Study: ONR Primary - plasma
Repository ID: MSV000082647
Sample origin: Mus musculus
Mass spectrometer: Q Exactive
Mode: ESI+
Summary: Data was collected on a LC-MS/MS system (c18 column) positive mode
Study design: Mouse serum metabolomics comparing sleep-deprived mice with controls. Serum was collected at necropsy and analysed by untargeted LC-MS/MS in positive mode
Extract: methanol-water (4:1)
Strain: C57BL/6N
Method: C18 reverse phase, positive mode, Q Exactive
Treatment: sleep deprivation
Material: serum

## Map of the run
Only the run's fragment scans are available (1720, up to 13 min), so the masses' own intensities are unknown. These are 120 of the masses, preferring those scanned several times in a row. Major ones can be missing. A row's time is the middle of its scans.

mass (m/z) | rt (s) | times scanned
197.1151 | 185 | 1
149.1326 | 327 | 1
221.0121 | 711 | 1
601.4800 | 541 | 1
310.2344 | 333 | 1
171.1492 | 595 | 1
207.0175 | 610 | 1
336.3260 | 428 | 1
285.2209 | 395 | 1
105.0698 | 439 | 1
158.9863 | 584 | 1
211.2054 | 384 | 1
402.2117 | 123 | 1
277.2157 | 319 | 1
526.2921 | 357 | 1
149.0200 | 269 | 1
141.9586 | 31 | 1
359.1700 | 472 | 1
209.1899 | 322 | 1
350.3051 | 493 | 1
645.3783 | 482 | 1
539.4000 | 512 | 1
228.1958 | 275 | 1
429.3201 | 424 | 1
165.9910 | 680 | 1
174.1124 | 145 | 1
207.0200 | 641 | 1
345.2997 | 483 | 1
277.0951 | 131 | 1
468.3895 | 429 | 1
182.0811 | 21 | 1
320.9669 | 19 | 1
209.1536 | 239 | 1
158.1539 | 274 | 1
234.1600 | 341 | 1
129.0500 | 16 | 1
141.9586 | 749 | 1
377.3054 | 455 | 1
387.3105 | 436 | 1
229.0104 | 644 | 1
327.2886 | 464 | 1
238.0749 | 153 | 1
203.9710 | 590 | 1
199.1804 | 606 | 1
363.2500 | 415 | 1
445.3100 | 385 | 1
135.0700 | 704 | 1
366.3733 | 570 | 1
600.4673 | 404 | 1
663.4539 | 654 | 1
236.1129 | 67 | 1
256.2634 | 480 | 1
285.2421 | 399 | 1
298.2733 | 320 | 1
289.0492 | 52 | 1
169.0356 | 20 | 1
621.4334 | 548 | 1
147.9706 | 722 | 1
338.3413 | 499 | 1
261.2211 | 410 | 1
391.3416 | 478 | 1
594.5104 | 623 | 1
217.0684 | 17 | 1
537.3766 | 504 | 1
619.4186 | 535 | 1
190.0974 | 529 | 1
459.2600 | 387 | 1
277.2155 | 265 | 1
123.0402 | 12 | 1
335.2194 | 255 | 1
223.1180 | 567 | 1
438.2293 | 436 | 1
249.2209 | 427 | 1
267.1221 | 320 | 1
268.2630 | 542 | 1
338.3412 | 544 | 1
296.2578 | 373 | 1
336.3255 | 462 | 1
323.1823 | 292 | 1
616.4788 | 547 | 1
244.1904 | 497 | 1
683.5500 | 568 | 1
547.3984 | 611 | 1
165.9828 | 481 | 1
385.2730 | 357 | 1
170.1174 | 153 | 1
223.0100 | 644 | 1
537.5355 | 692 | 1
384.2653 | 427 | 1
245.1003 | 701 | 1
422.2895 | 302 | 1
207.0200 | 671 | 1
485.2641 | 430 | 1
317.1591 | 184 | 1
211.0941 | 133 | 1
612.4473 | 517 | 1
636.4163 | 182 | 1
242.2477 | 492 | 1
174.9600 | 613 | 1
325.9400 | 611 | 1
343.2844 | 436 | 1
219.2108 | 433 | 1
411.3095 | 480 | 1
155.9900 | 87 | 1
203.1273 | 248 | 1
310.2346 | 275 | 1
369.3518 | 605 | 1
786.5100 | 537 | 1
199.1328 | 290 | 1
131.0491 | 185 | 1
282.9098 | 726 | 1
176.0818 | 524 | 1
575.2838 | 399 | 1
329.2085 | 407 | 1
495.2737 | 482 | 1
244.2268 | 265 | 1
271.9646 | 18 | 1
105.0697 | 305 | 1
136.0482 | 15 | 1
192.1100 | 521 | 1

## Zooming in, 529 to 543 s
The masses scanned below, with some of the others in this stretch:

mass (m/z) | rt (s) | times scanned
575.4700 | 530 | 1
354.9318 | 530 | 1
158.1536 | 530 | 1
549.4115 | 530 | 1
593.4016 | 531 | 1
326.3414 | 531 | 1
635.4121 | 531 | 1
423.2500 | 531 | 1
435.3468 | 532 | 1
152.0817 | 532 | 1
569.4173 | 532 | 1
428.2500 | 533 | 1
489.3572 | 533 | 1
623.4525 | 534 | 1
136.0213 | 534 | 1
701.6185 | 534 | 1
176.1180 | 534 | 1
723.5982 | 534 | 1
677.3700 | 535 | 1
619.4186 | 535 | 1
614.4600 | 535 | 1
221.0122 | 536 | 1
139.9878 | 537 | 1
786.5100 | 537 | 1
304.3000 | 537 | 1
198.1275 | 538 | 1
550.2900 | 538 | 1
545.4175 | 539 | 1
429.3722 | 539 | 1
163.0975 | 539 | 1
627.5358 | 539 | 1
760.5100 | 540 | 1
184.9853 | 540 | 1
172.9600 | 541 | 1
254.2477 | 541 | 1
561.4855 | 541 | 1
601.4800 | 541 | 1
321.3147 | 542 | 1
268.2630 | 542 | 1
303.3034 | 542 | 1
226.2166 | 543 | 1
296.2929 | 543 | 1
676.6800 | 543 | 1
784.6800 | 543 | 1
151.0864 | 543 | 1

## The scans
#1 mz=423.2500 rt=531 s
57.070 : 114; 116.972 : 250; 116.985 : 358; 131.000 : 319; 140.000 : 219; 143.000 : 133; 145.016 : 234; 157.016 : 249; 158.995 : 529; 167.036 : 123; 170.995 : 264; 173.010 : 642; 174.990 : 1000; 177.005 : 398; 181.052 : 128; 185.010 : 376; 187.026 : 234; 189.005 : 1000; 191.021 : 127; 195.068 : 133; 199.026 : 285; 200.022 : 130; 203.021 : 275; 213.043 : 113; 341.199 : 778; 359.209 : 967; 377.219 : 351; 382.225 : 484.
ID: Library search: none. No formula scored well. By mass alone: 57.070 C4H9+.

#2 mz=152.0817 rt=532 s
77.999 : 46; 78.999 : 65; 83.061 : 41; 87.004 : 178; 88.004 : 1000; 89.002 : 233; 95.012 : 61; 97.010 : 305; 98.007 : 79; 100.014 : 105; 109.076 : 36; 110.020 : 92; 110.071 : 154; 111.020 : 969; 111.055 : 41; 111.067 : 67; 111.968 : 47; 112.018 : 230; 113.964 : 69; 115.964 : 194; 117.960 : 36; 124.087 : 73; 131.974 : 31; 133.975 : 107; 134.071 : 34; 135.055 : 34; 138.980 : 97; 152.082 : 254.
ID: Ion formula probably C7H10N3O+. This spectrum alone may not be enough to confirm it. Much of the strong signal is not assigned to this ion.

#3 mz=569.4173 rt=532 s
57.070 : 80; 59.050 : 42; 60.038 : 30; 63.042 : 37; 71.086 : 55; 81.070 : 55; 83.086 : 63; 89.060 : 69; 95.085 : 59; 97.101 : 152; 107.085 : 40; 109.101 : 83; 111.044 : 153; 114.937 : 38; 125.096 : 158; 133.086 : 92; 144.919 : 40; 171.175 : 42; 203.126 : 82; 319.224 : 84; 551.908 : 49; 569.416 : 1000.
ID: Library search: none. No formula scored well. By mass alone: 133.086 C6H13O3+, 111.044 C6H7O2+, 109.101 C8H13+, 107.085 C8H11+, 97.101 C7H13+, 95.085 C7H11+, 89.060 C4H9O2+, 83.086 C6H11+, 81.070 C6H9+, 71.086 C5H11+, 59.050 C3H7O+, 57.070 C4H9+. Commonly read as 133.086 (polyethylene glycol unit), 89.060 (polyethylene glycol unit), though other structures fit.

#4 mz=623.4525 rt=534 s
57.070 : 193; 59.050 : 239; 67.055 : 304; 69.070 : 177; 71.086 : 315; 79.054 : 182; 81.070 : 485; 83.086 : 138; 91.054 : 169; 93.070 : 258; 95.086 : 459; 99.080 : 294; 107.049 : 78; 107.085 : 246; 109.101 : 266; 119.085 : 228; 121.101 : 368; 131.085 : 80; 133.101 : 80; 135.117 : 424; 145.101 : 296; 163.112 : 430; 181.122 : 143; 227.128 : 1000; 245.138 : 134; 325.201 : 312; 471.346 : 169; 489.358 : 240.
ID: Ion formula probably C36H63O8+. (p = 0.65).
Annotated peaks:
  57.070 C4H9+
  59.050 C3H7O+
  67.055 C5H7+
  69.070 C5H9+
  71.086 C5H11+
  79.054 C6H7+
  81.070 C6H9+
  83.086 C6H11+
  91.054 C7H7+
  93.070 C7H9+
  95.086 C7H11+
  99.080 C6H11O+
  107.049 C7H7O+
  107.085 C8H11+
  109.101 C8H13+
  119.085 C9H11+
  121.101 C9H13+
  131.085 C10H11+
  133.101 C10H13+
  135.117 C10H15+
  145.101 C11H13+
  163.112 C11H15O+
  181.122 C11H17O2+
  227.128 C12H19O4+
  245.138 C12H21O5+
  325.201 C18H29O5+
  489.358 C30H49O5+

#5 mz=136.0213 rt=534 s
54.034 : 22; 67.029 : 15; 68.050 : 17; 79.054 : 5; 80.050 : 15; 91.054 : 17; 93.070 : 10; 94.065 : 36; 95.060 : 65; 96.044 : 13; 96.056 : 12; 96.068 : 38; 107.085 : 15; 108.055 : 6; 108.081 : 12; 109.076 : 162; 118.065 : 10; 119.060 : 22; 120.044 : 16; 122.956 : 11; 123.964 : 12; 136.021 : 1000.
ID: Ion formula probably C7H6NS+. This spectrum alone may not be enough to confirm it.

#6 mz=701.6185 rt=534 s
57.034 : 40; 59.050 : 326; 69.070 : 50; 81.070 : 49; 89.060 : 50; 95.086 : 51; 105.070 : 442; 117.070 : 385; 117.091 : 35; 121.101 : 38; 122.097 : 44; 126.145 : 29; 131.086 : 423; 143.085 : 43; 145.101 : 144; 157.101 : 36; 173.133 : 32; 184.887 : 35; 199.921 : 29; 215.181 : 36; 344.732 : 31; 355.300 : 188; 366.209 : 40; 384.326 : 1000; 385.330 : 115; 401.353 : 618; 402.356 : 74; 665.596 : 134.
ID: Ion formula probably C44H81N2O4+. (p = 0.64).
Structure candidates for C44H80N2O4 [M+H]+, most likely first:
  CCCCCCC(O)CCCCCCCCCCC(=O)NCc1cccc(CNC(=O)CCCCCCCCCCC(O)CCCCCC)c1: 32%
  CCCCCCC(O)CCCCCCCCCCC(=O)NCc1ccc(CNC(=O)CCCCCCCCCCC(O)CCCCCC)cc1: 8%
  CCC(O)CCCCCCCCCCCCCCC(=O)NCc1cccc(CNC(=O)CCCCCCCCCCCCCCC(O)CC)c1: 3%
  CCCC(O)CCCCCCCCCCCCCC(=O)NCc1cccc(CNC(=O)CCCCCCCCCCCCCC(O)CCC)c1: 3%
  none of these: 54%
Annotated peaks:
  57.034 C3H5O+
  59.050 C3H7O+
  69.070 C5H9+
  81.070 C6H9+
  95.086 C7H11+
  105.070 C8H9+
  117.070 C9H9+
  122.097 C8H12N+
  131.086 C10H11+
  143.085 C11H11+
  145.101 C11H13+
  355.300 C25H39O+
  384.326 C26H42NO+
  401.353 C26H45N2O+
  665.596 C44H77N2O2+ (2 H2O lost)

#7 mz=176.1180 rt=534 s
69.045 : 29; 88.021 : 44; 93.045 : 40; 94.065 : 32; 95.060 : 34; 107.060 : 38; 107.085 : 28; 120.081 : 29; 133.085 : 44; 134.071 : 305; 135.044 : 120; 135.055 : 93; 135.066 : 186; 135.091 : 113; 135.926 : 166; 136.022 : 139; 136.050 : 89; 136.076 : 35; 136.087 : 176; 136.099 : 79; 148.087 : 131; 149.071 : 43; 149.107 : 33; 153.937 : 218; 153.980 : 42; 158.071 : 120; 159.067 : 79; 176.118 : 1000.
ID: Ion formula probably C10H14N3+.

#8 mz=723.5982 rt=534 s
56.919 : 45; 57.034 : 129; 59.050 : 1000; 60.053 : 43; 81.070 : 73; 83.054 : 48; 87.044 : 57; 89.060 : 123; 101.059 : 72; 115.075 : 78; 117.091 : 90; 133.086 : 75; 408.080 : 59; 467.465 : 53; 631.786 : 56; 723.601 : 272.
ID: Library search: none. Candidate ion formulas, none certain: C40H83O10+ 0.70. The first would be C40H82O10 as [M+H]+. If C40H83O10+: assigned product ions: 117.091 C6H13O2+, 115.075 C6H11O2+, 101.059 C5H9O2+, 87.044 C4H7O2+, 81.070 C6H9+, 59.050 C3H7O+, 57.034 C3H5O+.

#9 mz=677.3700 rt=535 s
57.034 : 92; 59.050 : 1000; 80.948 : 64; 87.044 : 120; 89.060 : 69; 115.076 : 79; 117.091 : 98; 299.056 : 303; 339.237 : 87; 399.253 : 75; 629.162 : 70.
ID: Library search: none. Candidate ion formulas, none certain: C35H60NaO7P2+ 0.14. By mass alone: 117.091 C6H13O2+, 115.076 C6H11O2+, 89.060 C4H9O2+, 87.044 C4H7O2+, 59.050 C3H7O+, 57.034 C3H5O+.

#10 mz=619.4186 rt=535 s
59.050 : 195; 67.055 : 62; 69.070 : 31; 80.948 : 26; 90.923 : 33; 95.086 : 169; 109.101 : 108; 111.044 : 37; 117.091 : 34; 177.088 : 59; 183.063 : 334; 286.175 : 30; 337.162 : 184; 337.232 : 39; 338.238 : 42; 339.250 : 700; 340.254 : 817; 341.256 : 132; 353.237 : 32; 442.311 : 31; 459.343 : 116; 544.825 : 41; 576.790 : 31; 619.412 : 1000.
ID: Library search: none. No formula scored well. By mass alone: 109.101 C8H13+, 95.086 C7H11+, 67.055 C5H7+, 59.050 C3H7O+.

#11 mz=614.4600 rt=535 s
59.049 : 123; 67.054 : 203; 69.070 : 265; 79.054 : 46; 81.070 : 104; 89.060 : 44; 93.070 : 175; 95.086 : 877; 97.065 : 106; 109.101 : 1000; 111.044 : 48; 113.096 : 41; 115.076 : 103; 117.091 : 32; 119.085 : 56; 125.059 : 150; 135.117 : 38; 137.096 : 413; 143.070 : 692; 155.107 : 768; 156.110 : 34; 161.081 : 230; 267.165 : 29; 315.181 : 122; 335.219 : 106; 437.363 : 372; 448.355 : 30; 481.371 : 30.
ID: C34H64NO8+; most likely C34H60O8 as [M+NH4]+. No structure assigned. (p = 0.77).
Annotated peaks:
  59.049 C3H7O+
  67.054 C5H7+
  69.070 C5H9+
  79.054 C6H7+
  81.070 C6H9+
  93.070 C7H9+
  95.086 C7H11+
  97.065 C6H9O+
  109.101 C8H13+
  111.044 C6H7O2+
  113.096 C7H13O+
  115.076 C6H11O2+
  119.085 C9H11+
  125.059 C7H9O2+
  137.096 C9H13O+
  143.070 C7H11O3+
  155.107 C9H15O2+
  161.081 C7H13O4+
  315.181 C16H27O6+
  437.363 C27H49O4+

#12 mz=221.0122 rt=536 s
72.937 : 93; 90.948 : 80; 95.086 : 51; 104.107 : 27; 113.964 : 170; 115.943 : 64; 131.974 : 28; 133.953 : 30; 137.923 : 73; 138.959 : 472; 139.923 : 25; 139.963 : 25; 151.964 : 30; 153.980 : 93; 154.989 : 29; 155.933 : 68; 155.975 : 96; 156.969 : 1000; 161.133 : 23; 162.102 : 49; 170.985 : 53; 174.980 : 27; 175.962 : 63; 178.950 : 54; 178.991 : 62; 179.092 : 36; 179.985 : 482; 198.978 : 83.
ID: Likely inorganic or metal-containing ion. (p = 0.80)

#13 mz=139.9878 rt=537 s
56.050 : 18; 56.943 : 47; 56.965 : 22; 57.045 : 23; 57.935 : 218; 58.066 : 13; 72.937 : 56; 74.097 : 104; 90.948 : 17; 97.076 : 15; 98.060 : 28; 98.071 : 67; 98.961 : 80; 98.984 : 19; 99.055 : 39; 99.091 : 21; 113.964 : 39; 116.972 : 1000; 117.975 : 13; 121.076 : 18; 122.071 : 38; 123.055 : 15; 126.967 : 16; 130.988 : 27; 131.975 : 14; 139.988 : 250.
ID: Likely nickel adduct ion: NiC4H6N2+. (p = 0.60)

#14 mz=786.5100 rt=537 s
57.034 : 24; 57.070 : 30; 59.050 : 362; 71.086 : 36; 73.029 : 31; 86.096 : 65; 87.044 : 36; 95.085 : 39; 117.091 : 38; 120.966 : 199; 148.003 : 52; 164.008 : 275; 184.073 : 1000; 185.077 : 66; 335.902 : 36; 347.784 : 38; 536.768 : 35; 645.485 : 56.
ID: Formula only (level 4): ion C45H73NO8P+; adduct uncertain.
Annotated peaks:
  59.050 C3H7O+
  86.096 C5H12N+
  184.073 C5H15NO4P+

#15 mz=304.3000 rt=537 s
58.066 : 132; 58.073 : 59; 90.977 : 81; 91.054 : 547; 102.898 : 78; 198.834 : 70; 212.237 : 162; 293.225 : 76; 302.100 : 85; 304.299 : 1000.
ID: [M]+ of C21H38N; a weak lead is Benzododecinium, CCCCCCCCCCCC[N+](C)(C)Cc1ccccc1 or something close to it. This spectrum alone may not be enough to confirm it. (p = 0.57).
Annotated peaks:
  58.066 C3H8N+
  91.054 C7H7+
  212.237 C14H30N+ (C7H8 lost)
  304.299 C21H38N+ (precursor)

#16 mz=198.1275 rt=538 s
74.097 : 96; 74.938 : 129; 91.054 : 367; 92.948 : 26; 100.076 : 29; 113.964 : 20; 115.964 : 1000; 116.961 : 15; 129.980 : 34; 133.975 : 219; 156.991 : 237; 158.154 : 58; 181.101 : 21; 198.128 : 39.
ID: Composition C14H16N+; not identified further. Much of the strong signal is not assigned to this ion.

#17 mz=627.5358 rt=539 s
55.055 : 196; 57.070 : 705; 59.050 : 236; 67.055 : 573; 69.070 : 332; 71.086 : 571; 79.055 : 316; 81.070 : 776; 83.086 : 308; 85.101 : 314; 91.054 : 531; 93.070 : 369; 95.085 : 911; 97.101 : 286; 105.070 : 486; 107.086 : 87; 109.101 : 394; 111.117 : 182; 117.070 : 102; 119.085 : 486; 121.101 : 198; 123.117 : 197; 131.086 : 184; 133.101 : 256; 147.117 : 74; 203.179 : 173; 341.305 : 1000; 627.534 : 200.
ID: Ion formula probably C41H71O4+. (p = 0.51).
Annotated peaks:
  55.055 C4H7+
  57.070 C4H9+
  59.050 C3H7O+
  67.055 C5H7+
  69.070 C5H9+
  71.086 C5H11+
  79.055 C6H7+
  81.070 C6H9+
  83.086 C6H11+
  85.101 C6H13+
  91.054 C7H7+
  93.070 C7H9+
  95.085 C7H11+
  97.101 C7H13+
  105.070 C8H9+
  107.086 C8H11+
  109.101 C8H13+
  111.117 C8H15+
  117.070 C9H9+
  119.085 C9H11+
  121.101 C9H13+
  123.117 C9H15+
  131.086 C10H11+
  133.101 C10H13+
  147.117 C11H15+
  203.179 C15H23+
  341.305 C21H41O3+
  627.534 C41H71O4+ (precursor)

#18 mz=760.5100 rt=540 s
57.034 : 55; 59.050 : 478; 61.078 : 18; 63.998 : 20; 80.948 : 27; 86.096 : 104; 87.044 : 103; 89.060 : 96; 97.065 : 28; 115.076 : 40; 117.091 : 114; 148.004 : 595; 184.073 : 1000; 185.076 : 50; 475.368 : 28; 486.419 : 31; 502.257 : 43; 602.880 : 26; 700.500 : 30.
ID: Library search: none. No formula scored well. By mass alone: 117.091 C6H13O2+, 89.060 C4H9O2+, 87.044 C4H7O2+, 86.096 C5H12N+, 59.050 C3H7O+, 57.034 C3H5O+.

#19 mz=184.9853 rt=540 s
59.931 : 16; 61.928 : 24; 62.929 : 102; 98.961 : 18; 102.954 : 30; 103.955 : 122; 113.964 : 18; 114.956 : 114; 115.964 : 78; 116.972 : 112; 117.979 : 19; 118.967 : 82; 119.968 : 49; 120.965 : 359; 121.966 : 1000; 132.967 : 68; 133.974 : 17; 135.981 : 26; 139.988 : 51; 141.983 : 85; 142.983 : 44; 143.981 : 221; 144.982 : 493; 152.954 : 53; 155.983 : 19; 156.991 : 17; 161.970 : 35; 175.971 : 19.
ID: Likely inorganic or metal-containing ion. (p = 0.80)

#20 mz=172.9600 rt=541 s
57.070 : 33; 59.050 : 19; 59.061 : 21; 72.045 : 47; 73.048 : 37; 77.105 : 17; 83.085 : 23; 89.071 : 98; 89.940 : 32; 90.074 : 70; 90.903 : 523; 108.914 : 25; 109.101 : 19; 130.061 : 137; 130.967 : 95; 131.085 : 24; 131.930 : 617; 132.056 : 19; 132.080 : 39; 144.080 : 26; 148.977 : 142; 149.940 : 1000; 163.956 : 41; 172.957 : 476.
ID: Likely inorganic or metal-containing ion. This scan alone may not settle the call. (p = 0.78)

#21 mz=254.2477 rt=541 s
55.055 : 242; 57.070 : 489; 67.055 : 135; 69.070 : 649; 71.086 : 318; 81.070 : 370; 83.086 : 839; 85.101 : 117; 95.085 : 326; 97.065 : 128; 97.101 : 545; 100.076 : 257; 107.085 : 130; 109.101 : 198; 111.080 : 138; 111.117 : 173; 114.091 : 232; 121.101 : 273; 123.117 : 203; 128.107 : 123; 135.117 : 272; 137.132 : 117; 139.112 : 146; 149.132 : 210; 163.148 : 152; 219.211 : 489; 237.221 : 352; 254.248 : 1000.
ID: C16H32NO+; most likely C16H31NO as [M+H]+. No structure assigned. (p = 0.75). Likely class: Fatty Acyls.
Annotated peaks:
  55.055 C4H7+
  57.070 C4H9+
  67.055 C5H7+
  69.070 C5H9+
  71.086 C5H11+
  81.070 C6H9+
  83.086 C6H11+
  85.101 C6H13+
  95.085 C7H11+
  97.065 C6H9O+
  97.101 C7H13+
  100.076 C5H10NO+
  107.085 C8H11+
  109.101 C8H13+
  111.080 C7H11O+
  111.117 C8H15+
  114.091 C6H12NO+
  121.101 C9H13+
  123.117 C9H15+
  128.107 C7H14NO+
  135.117 C10H15+
  137.132 C10H17+
  139.112 C9H15O+
  219.211 C16H27+ (H2O + NH3 lost)
  237.221 C16H29O+ (NH3 lost)
  254.248 C16H32NO+ (precursor)

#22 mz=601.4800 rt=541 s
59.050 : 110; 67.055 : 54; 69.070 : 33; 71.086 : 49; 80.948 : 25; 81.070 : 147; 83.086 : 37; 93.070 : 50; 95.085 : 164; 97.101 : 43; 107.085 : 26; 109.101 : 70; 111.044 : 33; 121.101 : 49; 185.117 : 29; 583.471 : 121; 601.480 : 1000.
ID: C36H66NaO5+; most likely C36H66O5 as [M+Na]+. No structure assigned. (p = 0.81).
Structure candidates for C36H66O5 [M+Na]+, most likely first:
  CCCCCC=CCCC(CCCCCCCC(=O)O)OC(CCC=CCCCCC)CCCCCCCC(=O)O: 8%
  CCCCCCCCCCCCCC(O)C1CCC(C(O)CCCCCCCCCCCCC2=CC(C)OC2=O)O1 (in silico): 5%
  none of these: 87%
Annotated peaks:
  59.050 C3H7O+
  67.055 C5H7+
  69.070 C5H9+
  71.086 C5H11+
  81.070 C6H9+
  83.086 C6H11+
  93.070 C7H9+
  95.085 C7H11+
  97.101 C7H13+
  107.085 C8H11+
  109.101 C8H13+
  111.044 C6H7O2+
  121.101 C9H13+
  185.117 C10H17O3+
  583.471 C36H64NaO4+ (H2O lost)
  601.480 C36H66NaO5+ (precursor)

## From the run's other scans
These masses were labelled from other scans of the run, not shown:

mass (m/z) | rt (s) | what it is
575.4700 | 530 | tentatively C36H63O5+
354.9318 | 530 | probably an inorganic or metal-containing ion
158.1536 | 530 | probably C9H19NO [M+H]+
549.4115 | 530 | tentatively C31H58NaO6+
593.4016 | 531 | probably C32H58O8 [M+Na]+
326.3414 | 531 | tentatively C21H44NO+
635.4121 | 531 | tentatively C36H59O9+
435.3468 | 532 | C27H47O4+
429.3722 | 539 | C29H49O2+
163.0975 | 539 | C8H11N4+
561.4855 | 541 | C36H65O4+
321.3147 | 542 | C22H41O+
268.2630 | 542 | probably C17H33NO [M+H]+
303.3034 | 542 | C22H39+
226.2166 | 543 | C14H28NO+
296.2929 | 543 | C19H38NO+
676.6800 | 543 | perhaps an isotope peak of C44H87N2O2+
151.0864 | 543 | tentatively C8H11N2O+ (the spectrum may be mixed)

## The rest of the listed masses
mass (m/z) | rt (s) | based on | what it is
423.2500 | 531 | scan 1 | unlabelled
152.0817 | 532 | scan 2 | tentatively C7H10N3O+ (the spectrum may be mixed)
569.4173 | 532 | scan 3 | unlabelled
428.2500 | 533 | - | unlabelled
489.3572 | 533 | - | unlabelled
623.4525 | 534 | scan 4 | tentatively C36H63O8+
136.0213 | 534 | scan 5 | tentatively C7H6NS+
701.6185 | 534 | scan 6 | tentatively C44H81N2O4+
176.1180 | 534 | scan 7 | tentatively C10H14N3+
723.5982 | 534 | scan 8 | unlabelled
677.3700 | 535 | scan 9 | unlabelled
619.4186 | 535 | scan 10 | unlabelled
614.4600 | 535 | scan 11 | probably C34H60O8 [M+NH4]+
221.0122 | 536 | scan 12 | probably an inorganic or metal-containing ion
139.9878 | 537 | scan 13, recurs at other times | probably a nickel adduct ion (perhaps background, or a peak's tail)
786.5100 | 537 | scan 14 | C45H73NO8P+
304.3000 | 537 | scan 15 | tentatively Benzododecinium or an isomer, C21H38N [M]+, usually a lab contaminant
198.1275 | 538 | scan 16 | probably C14H16N+ (the spectrum may be mixed)
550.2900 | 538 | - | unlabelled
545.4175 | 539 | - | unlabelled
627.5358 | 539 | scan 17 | tentatively C41H71O4+
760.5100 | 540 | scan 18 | unlabelled
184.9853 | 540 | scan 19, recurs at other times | probably an inorganic or metal-containing ion (perhaps background, or a peak's tail)
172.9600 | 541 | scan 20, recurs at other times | probably an inorganic or metal-containing ion (perhaps background, or a peak's tail)
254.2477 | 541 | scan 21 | probably C16H31NO [M+H]+
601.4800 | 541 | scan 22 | probably C36H66O5 [M+Na]+
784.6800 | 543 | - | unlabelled